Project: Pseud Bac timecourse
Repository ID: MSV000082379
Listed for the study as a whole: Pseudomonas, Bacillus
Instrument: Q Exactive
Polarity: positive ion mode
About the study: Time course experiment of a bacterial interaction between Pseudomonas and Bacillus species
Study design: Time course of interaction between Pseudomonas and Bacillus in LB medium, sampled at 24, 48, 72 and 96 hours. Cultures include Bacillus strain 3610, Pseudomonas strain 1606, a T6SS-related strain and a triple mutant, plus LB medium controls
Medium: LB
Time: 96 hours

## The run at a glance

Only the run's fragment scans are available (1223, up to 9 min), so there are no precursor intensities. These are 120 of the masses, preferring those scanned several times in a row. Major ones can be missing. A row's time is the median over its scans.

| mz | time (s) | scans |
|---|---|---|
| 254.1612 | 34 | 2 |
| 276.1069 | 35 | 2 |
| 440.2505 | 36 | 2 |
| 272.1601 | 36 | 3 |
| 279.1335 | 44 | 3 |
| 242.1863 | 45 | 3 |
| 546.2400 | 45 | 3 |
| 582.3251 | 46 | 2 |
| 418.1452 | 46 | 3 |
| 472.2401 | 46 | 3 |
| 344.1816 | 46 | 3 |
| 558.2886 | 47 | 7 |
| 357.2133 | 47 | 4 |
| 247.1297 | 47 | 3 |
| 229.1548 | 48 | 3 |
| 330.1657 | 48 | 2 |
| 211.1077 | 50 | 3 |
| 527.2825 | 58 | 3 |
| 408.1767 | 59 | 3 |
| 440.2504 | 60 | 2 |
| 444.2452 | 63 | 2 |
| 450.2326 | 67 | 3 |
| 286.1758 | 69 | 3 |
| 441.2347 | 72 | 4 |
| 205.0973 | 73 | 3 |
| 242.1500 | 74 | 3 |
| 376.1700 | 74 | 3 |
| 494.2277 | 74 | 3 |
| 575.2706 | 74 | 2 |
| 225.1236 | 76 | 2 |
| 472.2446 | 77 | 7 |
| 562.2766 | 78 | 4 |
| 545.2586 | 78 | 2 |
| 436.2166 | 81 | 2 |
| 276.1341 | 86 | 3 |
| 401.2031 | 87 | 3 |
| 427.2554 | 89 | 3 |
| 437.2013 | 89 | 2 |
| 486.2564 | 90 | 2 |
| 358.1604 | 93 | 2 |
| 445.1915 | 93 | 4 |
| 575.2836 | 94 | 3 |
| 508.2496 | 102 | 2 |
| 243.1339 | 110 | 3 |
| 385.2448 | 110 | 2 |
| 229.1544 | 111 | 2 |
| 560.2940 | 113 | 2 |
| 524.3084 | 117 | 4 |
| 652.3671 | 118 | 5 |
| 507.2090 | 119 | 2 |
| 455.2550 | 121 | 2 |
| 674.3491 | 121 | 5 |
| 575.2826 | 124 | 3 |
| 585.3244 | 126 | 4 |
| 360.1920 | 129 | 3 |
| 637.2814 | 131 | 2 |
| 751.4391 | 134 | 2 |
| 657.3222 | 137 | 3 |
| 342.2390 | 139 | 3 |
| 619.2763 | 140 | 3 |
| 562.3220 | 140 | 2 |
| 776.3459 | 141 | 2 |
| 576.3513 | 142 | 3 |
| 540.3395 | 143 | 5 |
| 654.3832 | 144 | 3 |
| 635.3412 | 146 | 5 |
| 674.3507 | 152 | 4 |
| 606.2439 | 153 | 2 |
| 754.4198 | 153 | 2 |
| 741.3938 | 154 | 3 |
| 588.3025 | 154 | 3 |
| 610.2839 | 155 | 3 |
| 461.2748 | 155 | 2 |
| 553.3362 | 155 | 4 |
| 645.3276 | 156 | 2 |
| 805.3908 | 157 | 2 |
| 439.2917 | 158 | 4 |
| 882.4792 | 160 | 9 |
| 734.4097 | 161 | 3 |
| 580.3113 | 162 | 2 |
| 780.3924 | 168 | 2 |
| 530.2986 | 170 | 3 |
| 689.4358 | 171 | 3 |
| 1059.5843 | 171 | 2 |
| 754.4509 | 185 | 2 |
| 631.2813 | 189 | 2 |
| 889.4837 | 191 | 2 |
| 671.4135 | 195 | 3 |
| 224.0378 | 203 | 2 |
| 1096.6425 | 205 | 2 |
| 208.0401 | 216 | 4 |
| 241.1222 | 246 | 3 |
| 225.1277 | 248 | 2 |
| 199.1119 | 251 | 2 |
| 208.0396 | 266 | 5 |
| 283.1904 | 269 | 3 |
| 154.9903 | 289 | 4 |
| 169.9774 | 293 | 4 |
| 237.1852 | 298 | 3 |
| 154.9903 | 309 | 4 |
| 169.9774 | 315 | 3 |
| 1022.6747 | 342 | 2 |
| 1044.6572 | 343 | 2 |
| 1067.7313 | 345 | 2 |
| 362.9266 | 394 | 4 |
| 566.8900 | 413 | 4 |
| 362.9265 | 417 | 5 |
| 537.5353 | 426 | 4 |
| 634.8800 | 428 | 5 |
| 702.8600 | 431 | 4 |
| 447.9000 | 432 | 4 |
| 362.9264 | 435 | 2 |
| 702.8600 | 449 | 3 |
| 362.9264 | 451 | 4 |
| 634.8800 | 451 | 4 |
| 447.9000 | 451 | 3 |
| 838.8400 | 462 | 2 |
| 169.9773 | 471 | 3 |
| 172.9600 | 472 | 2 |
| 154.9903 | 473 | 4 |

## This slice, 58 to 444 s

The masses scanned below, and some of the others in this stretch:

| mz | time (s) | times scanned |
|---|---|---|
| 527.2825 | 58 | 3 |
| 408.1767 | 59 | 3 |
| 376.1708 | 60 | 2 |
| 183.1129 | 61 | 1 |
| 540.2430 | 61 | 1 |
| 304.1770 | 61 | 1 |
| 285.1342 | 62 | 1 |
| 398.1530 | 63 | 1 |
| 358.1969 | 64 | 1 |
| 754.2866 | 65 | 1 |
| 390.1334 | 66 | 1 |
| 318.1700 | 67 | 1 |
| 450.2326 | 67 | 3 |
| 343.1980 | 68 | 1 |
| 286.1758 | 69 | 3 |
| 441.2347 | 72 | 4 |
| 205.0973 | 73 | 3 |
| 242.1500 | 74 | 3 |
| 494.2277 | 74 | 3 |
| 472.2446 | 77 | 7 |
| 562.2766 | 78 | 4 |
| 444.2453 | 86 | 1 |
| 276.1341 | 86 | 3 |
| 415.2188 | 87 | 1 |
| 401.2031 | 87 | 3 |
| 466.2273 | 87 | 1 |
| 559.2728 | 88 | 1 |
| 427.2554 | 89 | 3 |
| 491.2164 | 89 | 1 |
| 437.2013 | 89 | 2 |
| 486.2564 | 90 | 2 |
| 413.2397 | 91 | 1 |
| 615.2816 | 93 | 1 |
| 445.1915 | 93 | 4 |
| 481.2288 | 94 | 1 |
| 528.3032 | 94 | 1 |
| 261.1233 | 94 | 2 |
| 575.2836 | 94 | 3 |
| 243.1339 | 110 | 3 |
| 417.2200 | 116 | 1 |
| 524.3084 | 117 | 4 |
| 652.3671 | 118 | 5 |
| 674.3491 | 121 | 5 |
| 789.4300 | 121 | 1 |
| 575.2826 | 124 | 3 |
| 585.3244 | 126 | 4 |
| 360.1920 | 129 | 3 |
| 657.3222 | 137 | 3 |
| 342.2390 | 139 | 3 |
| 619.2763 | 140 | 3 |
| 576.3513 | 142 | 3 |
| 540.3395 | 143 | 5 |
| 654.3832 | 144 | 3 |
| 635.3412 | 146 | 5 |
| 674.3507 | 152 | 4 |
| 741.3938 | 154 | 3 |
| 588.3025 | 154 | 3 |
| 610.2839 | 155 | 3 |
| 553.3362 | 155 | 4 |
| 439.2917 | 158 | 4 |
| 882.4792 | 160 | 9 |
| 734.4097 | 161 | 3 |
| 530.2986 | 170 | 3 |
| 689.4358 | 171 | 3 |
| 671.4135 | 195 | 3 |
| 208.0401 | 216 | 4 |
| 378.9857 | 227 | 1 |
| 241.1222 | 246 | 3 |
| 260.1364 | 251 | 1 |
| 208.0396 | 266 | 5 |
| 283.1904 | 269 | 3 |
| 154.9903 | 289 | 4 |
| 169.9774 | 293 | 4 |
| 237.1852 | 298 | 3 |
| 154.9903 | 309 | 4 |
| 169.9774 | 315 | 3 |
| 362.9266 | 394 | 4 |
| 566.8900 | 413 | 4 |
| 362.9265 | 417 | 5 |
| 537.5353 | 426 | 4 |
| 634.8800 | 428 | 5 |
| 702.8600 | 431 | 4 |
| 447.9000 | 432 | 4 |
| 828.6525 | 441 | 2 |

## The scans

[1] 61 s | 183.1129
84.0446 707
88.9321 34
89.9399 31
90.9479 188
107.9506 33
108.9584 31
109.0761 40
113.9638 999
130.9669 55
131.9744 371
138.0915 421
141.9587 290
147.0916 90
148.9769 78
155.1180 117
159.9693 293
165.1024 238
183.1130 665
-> Best ion formula, uncertain: C9H15N2O2+. Possibly formed in the source.

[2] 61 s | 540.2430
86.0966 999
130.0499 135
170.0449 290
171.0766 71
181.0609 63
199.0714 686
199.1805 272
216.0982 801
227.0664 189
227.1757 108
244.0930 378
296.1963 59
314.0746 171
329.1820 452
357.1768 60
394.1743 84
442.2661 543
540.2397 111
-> Likely formula C20H38N5O10P ([M+H]+, ion C20H39N5O10P+). Estimated probability 0.84.
Annotated peaks:
86.0966 C5H12N+
130.0499 C5H8NO3+
170.0449 C7H8NO4+
171.0766 C7H11N2O3+
181.0609 C8H9N2O3+
199.0714 C8H11N2O4+
199.1805 C11H23N2O+
216.0982 C8H14N3O4+
227.0664 C9H11N2O5+
227.1757 C12H23N2O2+
244.0930 C9H14N3O5+
296.1963 C15H26N3O3+
314.0746 C8H17N3O8P+
394.1743 C15H29N3O7P+ (C5H10N2O3 lost)
442.2661 C20H36N5O6+ (H3PO4 lost)
540.2397 C20H39N5O10P+ precursor

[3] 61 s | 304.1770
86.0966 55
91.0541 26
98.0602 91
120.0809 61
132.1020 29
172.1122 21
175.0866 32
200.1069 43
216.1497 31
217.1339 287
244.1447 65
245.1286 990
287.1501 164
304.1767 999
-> [M+H]+ of C15H21N5O2; probably N=C(N)NCCCC1NC(=O)C(Cc2ccccc2)NC1=O or a near isomer. Estimated probability 0.75. Likely class: Carboxylic acids and derivatives.
Annotated peaks:
86.0966 C5H12N+
98.0602 C5H8NO+
120.0809 C8H10N+ (C7H12N4O2 lost)
200.1069 C13H14NO+ (C2H8N4O lost)
217.1339 C13H17N2O+ (C2H5N3O lost)
244.1447 C14H18N3O+ (CH4N2O lost)
245.1286 C14H17N2O2+ (CH5N3 lost)
287.1501 C15H19N4O2+ (NH3 lost)
304.1767 C15H22N5O2+ precursor

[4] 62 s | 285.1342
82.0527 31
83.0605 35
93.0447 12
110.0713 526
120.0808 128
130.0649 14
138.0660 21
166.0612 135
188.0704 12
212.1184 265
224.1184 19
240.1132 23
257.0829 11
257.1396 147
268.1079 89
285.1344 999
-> [M+H]+ of C15H16N4O2; probably CYCLO(-HIS-PHE), O=C1NC(Cc2cnc[nH]2)C(=O)NC1Cc1ccccc1 or a near isomer. Estimated probability 0.71. Likely class: Carboxylic acids and derivatives.
Annotated peaks:
83.0605 C4H7N2+
110.0713 C5H8N3+ (C10H9NO2 lost)
120.0808 C8H10N+ (C7H7N3O2 lost)
166.0612 C7H8N3O2+ (C8H9N lost)
212.1184 C13H14N3+ (C2H3NO2 lost)
240.1132 C14H14N3O+ (CH3NO lost)
257.1396 C14H17N4O+ (CO lost)
268.1079 C15H14N3O2+ (NH3 lost)
285.1344 C15H17N4O2+ precursor

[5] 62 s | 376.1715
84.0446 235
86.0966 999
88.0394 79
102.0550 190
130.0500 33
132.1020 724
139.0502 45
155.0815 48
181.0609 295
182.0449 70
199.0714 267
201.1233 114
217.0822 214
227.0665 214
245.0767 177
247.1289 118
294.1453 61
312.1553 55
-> [M+H]+ of C15H25N3O8; a weak lead is Glu-Asp-Ile, CCC(C)C(NC(=O)C(CC(=O)O)NC(=O)C(N)CCC(=O)O)C(=O)O or something close to it. Estimated probability 0.52. Likely class: Polypeptides.
Chance of each structure for C15H25N3O8 [M+H]+:
Glu-Asp-Ile, CCC(C)C(NC(=O)C(CC(=O)O)NC(=O)C(N)CCC(=O)O)C(=O)O 28%
Glu-Asp-Leu, CC(C)CC(NC(=O)C(CC(=O)O)NC(=O)C(N)CCC(=O)O)C(=O)O 5%
none of these 67%
Annotated peaks:
84.0446 C4H6NO+
86.0966 C5H12N+
88.0394 C3H6NO2+
102.0550 C4H8NO2+
132.1020 C6H14NO2+
139.0502 C6H7N2O2+
155.0815 C7H11N2O2+
181.0609 C8H9N2O3+ (C7H17NO5 lost)
182.0449 C8H8NO4+ (C7H18N2O4 lost)
199.0714 C8H11N2O4+ (C7H15NO4 lost)
201.1233 C9H17N2O3+ (C6H9NO5 lost)
217.0822 C8H13N2O5+ (C7H13NO3 lost)
227.0665 C9H11N2O5+ (C6H15NO3 lost)
245.0767 C9H13N2O6+ (C6H13NO2 lost)
247.1289 C10H19N2O5+ (C5H7NO3 lost)
294.1453 C14H20N3O4+
312.1553 C14H22N3O5+ (CH2O2 + H2O lost)

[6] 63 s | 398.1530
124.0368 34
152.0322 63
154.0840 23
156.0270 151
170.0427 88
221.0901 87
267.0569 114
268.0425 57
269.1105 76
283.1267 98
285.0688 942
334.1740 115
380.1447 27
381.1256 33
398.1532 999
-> Elutes with scan 5, and together they fit one molecule, C15H25N3O8, as [M+H]+ there and [M+Na]+ here. From this scan alone: [M+Na]+ of C15H25N3O8; a weak lead is Asp-Ile-Glu, CCC(C)C(NC(=O)C(N)CC(=O)O)C(=O)NC(CCC(=O)O)C(=O)O or something close to it. Estimated probability 0.51. Likely class: Polypeptides.
Annotated peaks:
152.0322 C5H7NNaO3+
156.0270 C4H7NNaO4+
170.0427 C5H9NNaO4+
221.0901 C9H14N2NaO3+ (C6H11NO5 lost)
268.0425 C9H11NNaO7+ (C6H14N2O lost)
269.1105 C10H18N2NaO5+ (C5H7NO3 lost)
283.1267 C11H20N2NaO5+ (C4H5NO3 lost)
285.0688 C9H14N2NaO7+ (C6H11NO lost)
398.1532 C15H25N3NaO8+ precursor

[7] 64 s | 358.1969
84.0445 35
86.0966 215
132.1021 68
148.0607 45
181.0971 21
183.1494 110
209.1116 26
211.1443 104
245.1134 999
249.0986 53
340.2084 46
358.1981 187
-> [M+H]+ of C16H27N3O6; a weak lead is Ile-Pro-Glu, CCC(C)C(N)C(=O)N1CCCC1C(=O)NC(CCC(=O)O)C(=O)O or something close to it. Estimated probability 0.53.
Chance of each structure for C16H27N3O6 [M+H]+:
Ile-Pro-Glu, CCC(C)C(N)C(=O)N1CCCC1C(=O)NC(CCC(=O)O)C(=O)O 23%
Leu-Pro-Glu, CC(C)CC(N)C(=O)N1CCCC1C(=O)NC(CCC(=O)O)C(=O)O 17%
none of these 60%
Annotated peaks:
86.0966 C5H12N+
132.1021 C6H14NO2+
148.0607 C5H10NO4+
183.1494 C10H19N2O+ (C6H9NO5 lost)
211.1443 C11H19N2O2+ (C5H9NO4 lost)
245.1134 C10H17N2O5+ (C6H11NO lost)
358.1981 C16H28N3O6+ precursor

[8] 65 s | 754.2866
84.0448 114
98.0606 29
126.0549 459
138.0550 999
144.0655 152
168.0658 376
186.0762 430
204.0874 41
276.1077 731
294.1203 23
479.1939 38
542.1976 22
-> [M+H-H2O]+ of C30H49N3O20; a weak lead is CC(=O)NC1C(OC2C(CO)OC(O)C(NC(C)=O)C2OC(C)C(=O)O)OC(CO)C(OC2OC(CO)C(O)C(OC(C)C(=O)O)C2NC(C)=O)C1O or something close to it. Estimated probability 0.52. Likely class: Organooxygen compounds.
Chance of each structure for C30H49N3O20 [M+H-H2O]+:
CC(=O)NC1C(OC2C(CO)OC(O)C(NC(C)=O)C2OC(C)C(=O)O)OC(CO)C(OC2OC(CO)C(O)C(OC(C)C(=O)O)C2NC(C)=O)C1O 23%
none of these 77%
Annotated peaks:
84.0448 C4H6NO+
126.0549 C6H8NO2+
138.0550 C7H8NO2+
144.0655 C6H10NO3+
168.0658 C8H10NO3+
186.0762 C8H12NO4+
204.0874 C8H14NO5+
276.1077 C11H18NO7+

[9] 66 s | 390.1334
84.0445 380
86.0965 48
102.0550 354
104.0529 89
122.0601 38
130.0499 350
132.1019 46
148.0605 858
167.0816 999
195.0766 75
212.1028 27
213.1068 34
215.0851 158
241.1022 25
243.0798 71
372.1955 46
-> Ion formula C15H24N3O7S+; adduct and structure open. Estimated probability 0.99. Likely class: Polypeptides.
Chance of each structure:
Glu-Met-Glu, CSCCC(NC(=O)C(N)CCC(=O)O)C(=O)NC(CCC(=O)O)C(=O)O as [M+H-H2O]+ 24%
CSCCC(NC(=O)C1CCC(=O)N1)C(=O)NC(CCC(=O)O)C(=O)O as [M+H]+ (in silico) 13%
none of these 63%
Annotated peaks:
84.0445 C4H6NO+
86.0965 C5H12N+
102.0550 C4H8NO2+
104.0529 C4H10NS+
130.0499 C5H8NO3+
132.1019 C6H14NO2+
148.0605 C5H10NO4+
167.0816 C8H11N2O2+
195.0766 C9H11N2O3+ (C6H13NO4S lost)
215.0851 C9H15N2O2S+ (C6H9NO5 lost)
243.0798 C10H15N2O3S+ (C5H9NO4 lost)

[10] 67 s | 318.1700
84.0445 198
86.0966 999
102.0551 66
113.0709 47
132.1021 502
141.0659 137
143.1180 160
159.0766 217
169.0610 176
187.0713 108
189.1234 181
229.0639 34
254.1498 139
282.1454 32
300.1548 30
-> By mass alone: 143.1180 C7H15N2O+, 141.0659 C6H9N2O2+, 132.1021 C6H14NO2+, 102.0551 C4H8NO2+, 86.0966 C5H12N+, 84.0445 C4H6NO+. Possible markers: 86.0966 (leucine or isoleucine immonium), 84.0445 (glutamate or glutamine fragment).

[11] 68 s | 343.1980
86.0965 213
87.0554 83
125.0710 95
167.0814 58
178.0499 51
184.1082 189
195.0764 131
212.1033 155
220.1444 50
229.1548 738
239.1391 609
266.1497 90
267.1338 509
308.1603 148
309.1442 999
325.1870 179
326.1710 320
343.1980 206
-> Best ion formula, uncertain: C15H27N4O5+. Estimated probability 0.77.
Annotated peaks:
86.0965 C5H12N+
87.0554 C3H7N2O+
125.0710 C6H9N2O+
167.0814 C8H11N2O2+ (C7H16N2O3 lost)
178.0499 C9H8NO3+
184.1082 C8H14N3O2+ (C7H13NO3 lost)
195.0764 C9H11N2O3+ (C6H16N2O2 lost)
212.1033 C9H14N3O3+ (C6H13NO2 lost)
220.1444 C12H18N3O+ (C3H9NO4 lost)
229.1548 C11H21N2O3+ (C4H6N2O2 lost)
239.1391 C12H19N2O3+ (C3H8N2O2 lost)
266.1497 C13H20N3O3+ (C2H7NO2 lost)
267.1338 C13H19N2O4+ (C2H8N2O lost)
308.1603 C15H22N3O4+ (H2O + NH3 lost)
325.1870 C15H25N4O4+ (H2O lost)
326.1710 C15H24N3O5+ (NH3 lost)
343.1980 C15H27N4O5+ precursor

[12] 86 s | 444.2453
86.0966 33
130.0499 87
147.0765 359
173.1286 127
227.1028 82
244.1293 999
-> Likely formula C19H33N5O7 ([M+H]+, ion C19H34N5O7+). Estimated probability 0.99.
Chance of each structure for C19H33N5O7 [M+H]+:
CCC(C)C(NC(=O)C(N)CO)C(=O)N1CCCC1C(=O)NC(CCC(N)=O)C(=O)O (in silico) 13%
CC(C)CC(NC(=O)C(N)CO)C(=O)N1CCCC1C(=O)NC(CCC(N)=O)C(=O)O (in silico) 6%
none of these 81%
Annotated peaks:
130.0499 C5H8NO3+
147.0765 C5H11N2O3+
173.1286 C8H17N2O2+
227.1028 C10H15N2O4+
244.1293 C10H18N3O4+

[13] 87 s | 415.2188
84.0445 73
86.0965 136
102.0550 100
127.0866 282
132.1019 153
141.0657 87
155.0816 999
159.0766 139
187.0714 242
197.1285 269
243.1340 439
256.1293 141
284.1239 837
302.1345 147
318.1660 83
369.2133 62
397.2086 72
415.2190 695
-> Likely formula C18H30N4O7 ([M+H]+, ion C18H31N4O7+). Estimated probability 1.00. Likely class: Polypeptides.
Chance of each structure for C18H30N4O7 [M+H]+:
CC(C)CC(NC(=O)C(CCC(=O)O)NC(=O)CNC(=O)C1CCCN1)C(=O)O (in silico) 6%
CCC(C)C(NC(=O)C(CCC(=O)O)NC(=O)CNC(=O)C1CCCN1)C(=O)O (in silico) 5%
none of these 89%
Annotated peaks:
84.0445 C4H6NO+
86.0965 C5H12N+
102.0550 C4H8NO2+
127.0866 C6H11N2O+
132.1019 C6H14NO2+
141.0657 C6H9N2O2+
155.0816 C7H11N2O2+
159.0766 C6H11N2O3+
187.0714 C7H11N2O4+
197.1285 C10H17N2O2+
243.1340 C11H19N2O4+ (C7H12N2O3 lost)
256.1293 C11H18N3O4+ (C7H13NO3 lost)
284.1239 C12H18N3O5+ (C6H13NO2 lost)
302.1345 C12H20N3O6+ (C6H11NO lost)
318.1660 C13H24N3O6+ (C5H7NO lost)
369.2133 C17H29N4O5+ (CH2O2 lost)
397.2086 C18H29N4O6+ (H2O lost)
415.2190 C18H31N4O7+ precursor

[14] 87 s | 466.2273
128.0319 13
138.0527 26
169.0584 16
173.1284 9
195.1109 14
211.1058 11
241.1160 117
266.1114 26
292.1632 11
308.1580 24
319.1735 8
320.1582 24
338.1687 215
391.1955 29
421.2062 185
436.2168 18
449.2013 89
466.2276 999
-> Appears at about the same time as scan 12, and the two masses fit one molecule, C19H33N5O7, as [M+H]+ there and [M+Na]+ here. So this ion is probably C19H33N5NaO7+.
Annotated peaks:
128.0319 C3H7NNaO3+
138.0527 C5H9NNaO2+
169.0584 C5H10N2NaO3+
173.1284 C8H17N2O2+
195.1109 C8H16N2NaO2+
211.1058 C8H16N2NaO3+
241.1160 C9H18N2NaO4+
266.1114 C10H17N3NaO4+
292.1632 C13H23N3NaO3+ (C6H10N2O4 lost)
308.1580 C13H23N3NaO4+ (C6H10N2O3 lost)
320.1582 C14H23N3NaO4+ (C5H10N2O3 lost)
391.1955 C17H28N4NaO5+ (C2H5NO2 lost)
421.2062 C18H30N4NaO6+ (CH3NO lost)
436.2168 C18H31N5NaO6+ (CH2O lost)
449.2013 C19H30N4NaO7+ (NH3 lost)
466.2276 C19H33N5NaO7+ precursor

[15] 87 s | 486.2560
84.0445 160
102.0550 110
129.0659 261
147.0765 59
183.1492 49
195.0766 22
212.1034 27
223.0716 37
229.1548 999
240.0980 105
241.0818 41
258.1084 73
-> Ion formula C21H36N5O8+; adduct and structure open. Estimated probability 0.97.
Annotated peaks:
84.0445 C4H6NO+
102.0550 C4H8NO2+
129.0659 C5H9N2O2+
147.0765 C5H11N2O3+
183.1492 C10H19N2O+
229.1548 C11H21N2O3+
240.0980 C10H14N3O4+
241.0818 C10H13N2O5+
258.1084 C10H16N3O5+

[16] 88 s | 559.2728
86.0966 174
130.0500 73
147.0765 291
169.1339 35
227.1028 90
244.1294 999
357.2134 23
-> Ion formula C23H39N6O10+; adduct and structure open. Estimated probability 0.99. Likely class: Polypeptides.
Annotated peaks:
86.0966 C5H12N+
130.0500 C5H8NO3+
147.0765 C5H11N2O3+
227.1028 C10H15N2O4+
244.1294 C10H18N3O4+

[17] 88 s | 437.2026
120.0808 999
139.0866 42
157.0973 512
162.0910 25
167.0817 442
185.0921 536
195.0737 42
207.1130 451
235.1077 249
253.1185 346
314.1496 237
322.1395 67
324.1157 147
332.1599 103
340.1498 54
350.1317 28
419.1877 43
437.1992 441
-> Comes out with scan 13, and the two masses fit one molecule, C18H30N4O7, as [M+H]+ there and [M+Na]+ here. From this scan alone: Likely formula C20H28N4O7 ([M+H]+, ion C20H29N4O7+). Estimated probability 0.96. Likely class: Polypeptides.
Chance of each structure for C20H28N4O7 [M+H]+:
O=C(O)C(CO)NC(=O)C(Cc1ccccc1)NC(=O)C(CO)NC(=O)C1CCCN1 (in silico) 19%
none of these 81%
Annotated peaks:
120.0808 C8H10N+
139.0866 C7H11N2O+
157.0973 C7H13N2O2+
167.0817 C8H11N2O2+
185.0921 C8H13N2O3+
207.1130 C11H15N2O2+
235.1077 C12H15N2O3+
253.1185 C12H17N2O4+ (C8H12N2O3 lost)
314.1496 C17H20N3O3+ (C3H9NO4 lost)
322.1395 C15H20N3O5+ (C5H9NO2 lost)
332.1599 C17H22N3O4+ (C3H7NO3 lost)
340.1498 C15H22N3O6+ (C5H7NO lost)
437.1992 C20H29N4O7+ precursor

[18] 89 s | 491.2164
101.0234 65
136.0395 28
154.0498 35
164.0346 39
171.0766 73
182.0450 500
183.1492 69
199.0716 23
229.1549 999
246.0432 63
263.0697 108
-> Ion formula C20H35N4O8S+; adduct and structure open. Estimated probability 1.00. Likely class: Polypeptides.
Annotated peaks:
101.0234 C4H5O3+
171.0766 C7H11N2O3+
182.0450 C8H8NO4+
183.1492 C10H19N2O+
229.1549 C11H21N2O3+
246.0432 C9H12NO5S+

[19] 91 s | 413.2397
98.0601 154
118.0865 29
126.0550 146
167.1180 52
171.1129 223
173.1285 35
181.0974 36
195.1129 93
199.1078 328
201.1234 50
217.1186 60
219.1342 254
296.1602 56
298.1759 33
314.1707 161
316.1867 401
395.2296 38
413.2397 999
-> Likely formula C19H32N4O6 ([M+H]+, ion C19H33N4O6+). Estimated probability 0.98. Likely class: Polypeptides.
Chance of each structure for C19H32N4O6 [M+H]+:
CC(C)C(NC(=O)C(NC(=O)C1CCCN1C(=O)C1CCCN1)C(C)O)C(=O)O (in silico) 20%
none of these 80%
Annotated peaks:
98.0601 C5H8NO+
118.0865 C5H12NO2+
126.0550 C6H8NO2+
167.1180 C9H15N2O+
171.1129 C8H15N2O2+
173.1285 C8H17N2O2+
181.0974 C9H13N2O2+
195.1129 C10H15N2O2+
199.1078 C9H15N2O3+
201.1234 C9H17N2O3+
217.1186 C9H17N2O4+ (C10H16N2O2 lost)
219.1342 C9H19N2O4+ (C10H14N2O2 lost)
296.1602 C14H22N3O4+ (C5H11NO2 lost)
298.1759 C14H24N3O4+ (C5H9NO2 lost)
314.1707 C14H24N3O5+ (C5H9NO lost)
316.1867 C14H26N3O5+ (C5H7NO lost)
395.2296 C19H31N4O5+ (H2O lost)
413.2397 C19H33N4O6+ precursor

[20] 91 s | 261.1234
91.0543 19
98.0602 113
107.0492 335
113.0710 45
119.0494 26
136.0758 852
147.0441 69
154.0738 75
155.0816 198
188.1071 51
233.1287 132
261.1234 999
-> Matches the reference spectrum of cyclo(tyrosyl-prolyl). Formula C14H16N2O3, ion [M+H]+, structure O=C1C(Cc2ccc(O)cc2)N=C(O)C2CCCN12. (Carboxylic acids and derivatives).
Annotated peaks:
98.0602 C5H8NO+ (C9H9NO2 lost)
107.0492 C7H7O+ hydroxybenzyl
113.0710 C5H9N2O+ (C9H8O2 lost)
119.0494 C8H7O+ (C6H10N2O2 lost)
136.0758 C8H10NO+ tyrosine immonium
147.0441 C9H7O2+ (C5H10N2O lost)
155.0816 C7H11N2O2+ (C7H6O lost)
188.1071 C12H14NO+ (C2H3NO2 lost)
233.1287 C13H17N2O2+ (CO lost)
261.1234 C14H17N2O3+ precursor

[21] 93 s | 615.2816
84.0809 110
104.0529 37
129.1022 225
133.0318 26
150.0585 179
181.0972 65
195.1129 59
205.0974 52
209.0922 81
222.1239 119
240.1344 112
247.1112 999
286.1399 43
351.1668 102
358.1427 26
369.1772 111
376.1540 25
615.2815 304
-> Likely formula C26H42N6O9S ([M+H]+, ion C26H43N6O9S+). Estimated probability 0.96. Likely class: Polypeptides.
Chance of each structure for C26H42N6O9S [M+H]+:
CSCCC(NC(=O)C1CCCN1C(=O)C(CCC(=O)O)NC(=O)C(CCCCN)NC(=O)C1CCC(=O)N1)C(=O)O (in silico) 23%
none of these 77%
Annotated peaks:
84.0809 C5H10N+
129.1022 C6H13N2O+
150.0585 C5H12NO2S+
181.0972 C9H13N2O2+
195.1129 C10H15N2O2+
205.0974 C11H13N2O2+
209.0922 C10H13N2O3+
222.1239 C11H16N3O2+
240.1344 C11H18N3O3+
286.1399 C12H20N3O5+
351.1668 C16H23N4O5+
369.1772 C16H25N4O6+
615.2815 C26H43N6O9S+ precursor

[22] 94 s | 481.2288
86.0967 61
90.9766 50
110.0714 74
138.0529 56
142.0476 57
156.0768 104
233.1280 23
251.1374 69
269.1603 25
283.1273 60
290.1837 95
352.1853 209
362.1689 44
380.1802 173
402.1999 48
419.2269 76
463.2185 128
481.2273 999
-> Precursor loses H2O to 463.2185, C5H7NO3 to 352.1853. Formula candidates: C22H33N4O8+ 0.52. If right, neutral C22H32N4O8, [M+H]+. Assuming C22H33N4O8+: assigned product ions: 463.2185 C22H31N4O7+, 380.1802 C18H26N3O6+, 352.1853 C17H26N3O5+, 233.1280 C13H17N2O2+, 156.0768 C6H10N3O2+, 110.0714 C5H8N3+, 86.0967 C5H12N+.

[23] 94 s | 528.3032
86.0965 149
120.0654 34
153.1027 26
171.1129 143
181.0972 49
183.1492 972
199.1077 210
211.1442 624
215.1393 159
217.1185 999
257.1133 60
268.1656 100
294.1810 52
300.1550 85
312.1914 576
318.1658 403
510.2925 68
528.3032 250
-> Likely formula C24H41N5O8 ([M+H]+, ion C24H42N5O8+). Estimated probability 1.00. Likely class: Polypeptides.
Chance of each structure for C24H41N5O8 [M+H]+:
CC(C)CC(NC(=O)C1CCCN1)C(=O)NC(C(=O)N1CCCC1C(=O)NC(C(=O)O)C(C)O)C(C)O (in silico) 13%
CCC(C)C(NC(=O)C1CCCN1)C(=O)NC(C(=O)N1CCCC1C(=O)NC(C(=O)O)C(C)O)C(C)O (in silico) 5%
none of these 82%
Annotated peaks:
86.0965 C5H12N+
171.1129 C8H15N2O2+
181.0972 C9H13N2O2+
183.1492 C10H19N2O+
199.1077 C9H15N2O3+
211.1442 C11H19N2O2+
215.1393 C10H19N2O3+
217.1185 C9H17N2O4+
257.1133 C11H17N2O5+
268.1656 C13H22N3O3+
294.1810 C15H24N3O3+
300.1550 C13H22N3O5+
312.1914 C15H26N3O4+
318.1658 C13H24N3O6+
510.2925 C24H40N5O7+ (H2O lost)
528.3032 C24H42N5O8+ precursor

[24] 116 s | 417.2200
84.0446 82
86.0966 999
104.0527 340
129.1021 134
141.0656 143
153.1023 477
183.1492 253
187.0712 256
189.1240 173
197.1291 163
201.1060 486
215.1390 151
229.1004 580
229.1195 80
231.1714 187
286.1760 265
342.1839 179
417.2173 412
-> By mass alone: 153.1023 C8H13N2O+, 141.0656 C6H9N2O2+, 86.0966 C5H12N+, 84.0446 C4H6NO+. Possible markers: 86.0966 (leucine or isoleucine immonium). Formula candidates: C23H33N2O3S+ 0.10.

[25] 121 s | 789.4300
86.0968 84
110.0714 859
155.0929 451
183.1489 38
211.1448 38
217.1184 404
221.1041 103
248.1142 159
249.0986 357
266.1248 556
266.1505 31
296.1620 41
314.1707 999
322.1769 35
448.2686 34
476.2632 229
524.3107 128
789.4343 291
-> Best ion formula, uncertain: C36H57N10O10+. Estimated probability 0.68.
Chance of each structure for C36H56N10O10 [M+H]+:
CC(C)CC(NC(=O)C1CCCN1C(=O)C(CCC(N)=O)NC(=O)C(N)Cc1cnc[nH]1)C(=O)N1CCCC1C(=O)N1CCCC1C(=O)NC(C(=O)O)C(C)O (in silico) 8%
CCC(C)C(NC(=O)C1CCCN1C(=O)C(CCC(N)=O)NC(=O)C(N)Cc1cnc[nH]1)C(=O)N1CCCC1C(=O)N1CCCC1C(=O)NC(C(=O)O)C(C)O (in silico) 3%
none of these 89%
Annotated peaks:
86.0968 C5H12N+
110.0714 C5H8N3+
155.0929 C6H11N4O+
217.1184 C9H17N2O4+
221.1041 C10H13N4O2+
248.1142 C11H14N5O2+
249.0986 C11H13N4O3+
296.1620 C15H18N7+
314.1707 C14H24N3O5+
789.4343 C36H57N10O10+ precursor

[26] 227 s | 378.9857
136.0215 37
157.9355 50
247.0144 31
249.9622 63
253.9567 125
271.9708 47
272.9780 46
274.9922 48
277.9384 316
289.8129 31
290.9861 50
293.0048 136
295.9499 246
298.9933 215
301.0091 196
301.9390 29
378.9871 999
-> Formula candidates: C14H12BrN4O2S+ 0.67. If right, neutral C14H11BrN4O2S, [M+H]+. Assuming C14H12BrN4O2S+: assigned product ions: 301.0091 C13H10BrN4+, 298.9933 C13H8BrN4+, 295.9499 C10H7BrN3OS+, 277.9384 C10H5BrN3S+, 274.9922 C11H8BrN4+, 272.9780 C11H6BrN4+, 271.9708 C13H7BrNO+, 253.9567 C8H5BrN3O2+, 157.9355 C3HBrN3+, 136.0215 C7H6NS+.

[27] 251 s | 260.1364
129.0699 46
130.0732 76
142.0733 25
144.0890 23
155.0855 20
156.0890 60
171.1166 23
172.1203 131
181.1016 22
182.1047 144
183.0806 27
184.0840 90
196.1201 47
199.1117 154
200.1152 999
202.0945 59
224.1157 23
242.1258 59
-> Best ion formula, uncertain: C16H19O3+. What was isolated is the M+1 isotope of that ion.

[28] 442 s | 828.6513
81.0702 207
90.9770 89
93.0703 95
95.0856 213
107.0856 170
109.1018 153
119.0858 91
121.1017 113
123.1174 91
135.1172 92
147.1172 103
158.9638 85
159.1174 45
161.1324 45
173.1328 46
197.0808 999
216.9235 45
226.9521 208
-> Best ion formula, uncertain: C54H86NO5+. Estimated probability 0.74.
Annotated peaks:
81.0702 C6H9+
93.0703 C7H9+
95.0856 C7H11+
107.0856 C8H11+
109.1018 C8H13+
119.0858 C9H11+
121.1017 C9H13+
123.1174 C9H15+
135.1172 C10H15+
147.1172 C11H15+
159.1174 C12H15+
161.1324 C12H17+
173.1328 C13H17+
197.0808 C10H13O4+

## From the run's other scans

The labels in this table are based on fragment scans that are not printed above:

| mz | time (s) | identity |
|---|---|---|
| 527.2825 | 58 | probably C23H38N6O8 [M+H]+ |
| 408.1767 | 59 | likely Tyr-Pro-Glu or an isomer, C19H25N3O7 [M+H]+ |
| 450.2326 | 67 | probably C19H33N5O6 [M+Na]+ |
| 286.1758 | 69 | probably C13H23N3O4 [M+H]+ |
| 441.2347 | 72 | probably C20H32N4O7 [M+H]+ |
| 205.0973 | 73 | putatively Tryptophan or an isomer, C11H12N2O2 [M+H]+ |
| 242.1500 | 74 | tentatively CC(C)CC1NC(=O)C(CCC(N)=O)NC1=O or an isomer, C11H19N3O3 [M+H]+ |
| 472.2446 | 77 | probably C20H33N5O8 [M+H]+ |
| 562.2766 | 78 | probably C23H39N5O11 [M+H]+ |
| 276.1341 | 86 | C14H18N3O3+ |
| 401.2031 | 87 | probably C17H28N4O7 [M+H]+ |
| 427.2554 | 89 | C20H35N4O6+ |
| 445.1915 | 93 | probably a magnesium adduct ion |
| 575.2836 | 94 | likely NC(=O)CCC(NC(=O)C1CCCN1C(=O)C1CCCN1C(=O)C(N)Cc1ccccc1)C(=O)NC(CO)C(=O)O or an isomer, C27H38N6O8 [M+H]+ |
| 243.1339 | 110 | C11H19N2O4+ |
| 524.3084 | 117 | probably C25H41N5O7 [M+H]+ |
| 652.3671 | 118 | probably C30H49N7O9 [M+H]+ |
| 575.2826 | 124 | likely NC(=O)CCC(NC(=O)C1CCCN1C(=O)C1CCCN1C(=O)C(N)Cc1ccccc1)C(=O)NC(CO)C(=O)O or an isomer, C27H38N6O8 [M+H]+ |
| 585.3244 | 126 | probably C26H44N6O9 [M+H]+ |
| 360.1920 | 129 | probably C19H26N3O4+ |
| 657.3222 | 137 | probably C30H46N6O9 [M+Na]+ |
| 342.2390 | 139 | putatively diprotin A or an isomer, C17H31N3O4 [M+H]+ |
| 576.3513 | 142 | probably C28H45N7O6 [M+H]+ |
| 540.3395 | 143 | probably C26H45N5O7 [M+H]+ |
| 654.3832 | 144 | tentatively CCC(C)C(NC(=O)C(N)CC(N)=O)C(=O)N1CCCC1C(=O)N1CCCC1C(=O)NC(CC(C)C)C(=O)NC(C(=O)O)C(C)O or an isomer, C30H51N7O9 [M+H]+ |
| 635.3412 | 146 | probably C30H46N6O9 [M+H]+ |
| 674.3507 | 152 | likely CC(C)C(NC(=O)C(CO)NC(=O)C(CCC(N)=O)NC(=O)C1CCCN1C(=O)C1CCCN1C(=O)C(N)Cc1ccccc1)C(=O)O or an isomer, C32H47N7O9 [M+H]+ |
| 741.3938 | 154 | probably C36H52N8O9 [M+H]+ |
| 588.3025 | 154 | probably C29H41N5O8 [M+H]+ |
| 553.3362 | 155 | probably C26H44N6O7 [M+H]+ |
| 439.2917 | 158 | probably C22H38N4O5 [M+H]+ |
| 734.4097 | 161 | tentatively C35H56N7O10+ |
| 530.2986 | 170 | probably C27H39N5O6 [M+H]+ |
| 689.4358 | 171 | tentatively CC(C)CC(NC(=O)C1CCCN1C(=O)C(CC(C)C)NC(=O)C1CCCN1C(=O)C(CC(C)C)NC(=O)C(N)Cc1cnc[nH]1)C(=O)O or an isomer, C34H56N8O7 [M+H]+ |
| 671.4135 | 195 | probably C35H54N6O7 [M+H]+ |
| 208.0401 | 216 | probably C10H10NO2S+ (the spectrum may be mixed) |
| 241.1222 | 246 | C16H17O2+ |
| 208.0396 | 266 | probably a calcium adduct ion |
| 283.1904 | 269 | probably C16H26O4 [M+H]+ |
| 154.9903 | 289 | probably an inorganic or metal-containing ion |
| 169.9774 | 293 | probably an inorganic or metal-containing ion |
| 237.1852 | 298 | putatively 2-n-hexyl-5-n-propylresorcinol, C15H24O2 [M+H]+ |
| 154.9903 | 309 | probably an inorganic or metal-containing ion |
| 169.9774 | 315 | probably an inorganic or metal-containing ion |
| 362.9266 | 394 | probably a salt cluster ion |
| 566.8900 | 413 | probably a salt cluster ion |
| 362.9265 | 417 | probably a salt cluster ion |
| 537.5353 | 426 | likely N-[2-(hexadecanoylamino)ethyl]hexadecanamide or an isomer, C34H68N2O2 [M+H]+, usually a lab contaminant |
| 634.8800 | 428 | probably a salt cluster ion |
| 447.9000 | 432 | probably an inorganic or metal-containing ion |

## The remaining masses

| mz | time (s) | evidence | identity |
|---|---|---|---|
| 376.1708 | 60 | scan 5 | tentatively Glu-Asp-Ile or an isomer, C15H25N3O8 [M+H]+ |
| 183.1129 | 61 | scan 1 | tentatively C9H15N2O2+ |
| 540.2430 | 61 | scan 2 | probably C20H38N5O10P [M+H]+ |
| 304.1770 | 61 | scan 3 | likely N=C(N)NCCCC1NC(=O)C(Cc2ccccc2)NC1=O or an isomer, C15H21N5O2 [M+H]+ |
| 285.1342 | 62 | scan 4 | likely CYCLO(-HIS-PHE) or an isomer, C15H16N4O2 [M+H]+ |
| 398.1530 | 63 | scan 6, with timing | tentatively Asp-Ile-Glu or an isomer, C15H25N3O8 [M+Na]+, though it may just be [M+Na]+ of the molecule that gives 376.1708 (tentatively Glu-Asp-Ile or an isomer) |
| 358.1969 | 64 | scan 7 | tentatively Ile-Pro-Glu or an isomer, C16H27N3O6 [M+H]+ |
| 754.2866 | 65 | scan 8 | tentatively CC(=O)NC1C(OC2C(CO)OC(O)C(NC(C)=O)C2OC(C)C(=O)O)OC(CO)C(OC2OC(CO)C(O)C(OC(C)C(=O)O)C2NC(C)=O)C1O or an isomer, C30H49N3O20 [M+H-H2O]+ |
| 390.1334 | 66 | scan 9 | C15H24N3O7S+ |
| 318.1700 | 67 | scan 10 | no label |
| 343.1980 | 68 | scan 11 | tentatively C15H27N4O5+ |
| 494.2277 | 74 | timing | probably [M+Na]+ of the molecule that gives 472.2446 (C20H33N5O8) |
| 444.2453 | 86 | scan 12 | probably C19H33N5O7 [M+H]+ |
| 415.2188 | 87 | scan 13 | probably C18H30N4O7 [M+H]+ |
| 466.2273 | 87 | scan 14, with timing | probably [M+Na]+ of the molecule that gives 444.2453 (C19H33N5O7) |
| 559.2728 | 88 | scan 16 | C23H39N6O10+ |
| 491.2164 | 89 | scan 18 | C20H35N4O8S+ |
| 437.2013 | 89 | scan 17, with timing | probably C20H28N4O7 [M+H]+, though it may just be [M+Na]+ of the molecule that gives 415.2188 (C18H30N4O7) |
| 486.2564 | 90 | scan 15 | C21H36N5O8+ |
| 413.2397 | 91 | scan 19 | probably C19H32N4O6 [M+H]+ |
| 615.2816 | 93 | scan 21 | probably C26H42N6O9S [M+H]+ |
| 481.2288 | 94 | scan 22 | no label |
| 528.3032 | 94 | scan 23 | probably C24H41N5O8 [M+H]+ |
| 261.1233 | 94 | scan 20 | putatively cyclo(tyrosyl-prolyl), C14H16N2O3 [M+H]+ |
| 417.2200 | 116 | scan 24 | no label |
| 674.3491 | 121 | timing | probably [M+Na]+ of the molecule that gives 652.3671 (C30H49N7O9) |
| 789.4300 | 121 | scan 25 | tentatively C36H57N10O10+ |
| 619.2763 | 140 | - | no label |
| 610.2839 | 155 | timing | probably [M+Na]+ of the molecule that gives 588.3025 (C29H41N5O8) |
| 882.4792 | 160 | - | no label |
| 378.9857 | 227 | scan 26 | no label |
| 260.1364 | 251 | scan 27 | perhaps an isotope peak of C16H19O3+ |
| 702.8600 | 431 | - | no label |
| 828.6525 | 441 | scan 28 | tentatively C54H86NO5+ |

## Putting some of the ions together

- At 77 s, 2 masses probably come from one molecule, C20H33N5O8: 472.2446 [M+H]+ and 494.2277 [M+Na]+.
- At 86 s, 2 masses probably come from one molecule, C19H33N5O7: 444.2453 [M+H]+ and 466.2273 [M+Na]+.
- At 118 s, 2 masses probably come from one molecule, C30H49N7O9: 652.3671 [M+H]+ and 674.3491 [M+Na]+.
- At 154 s, 2 masses probably come from one molecule, C29H41N5O8: 588.3025 [M+H]+ and 610.2839 [M+Na]+.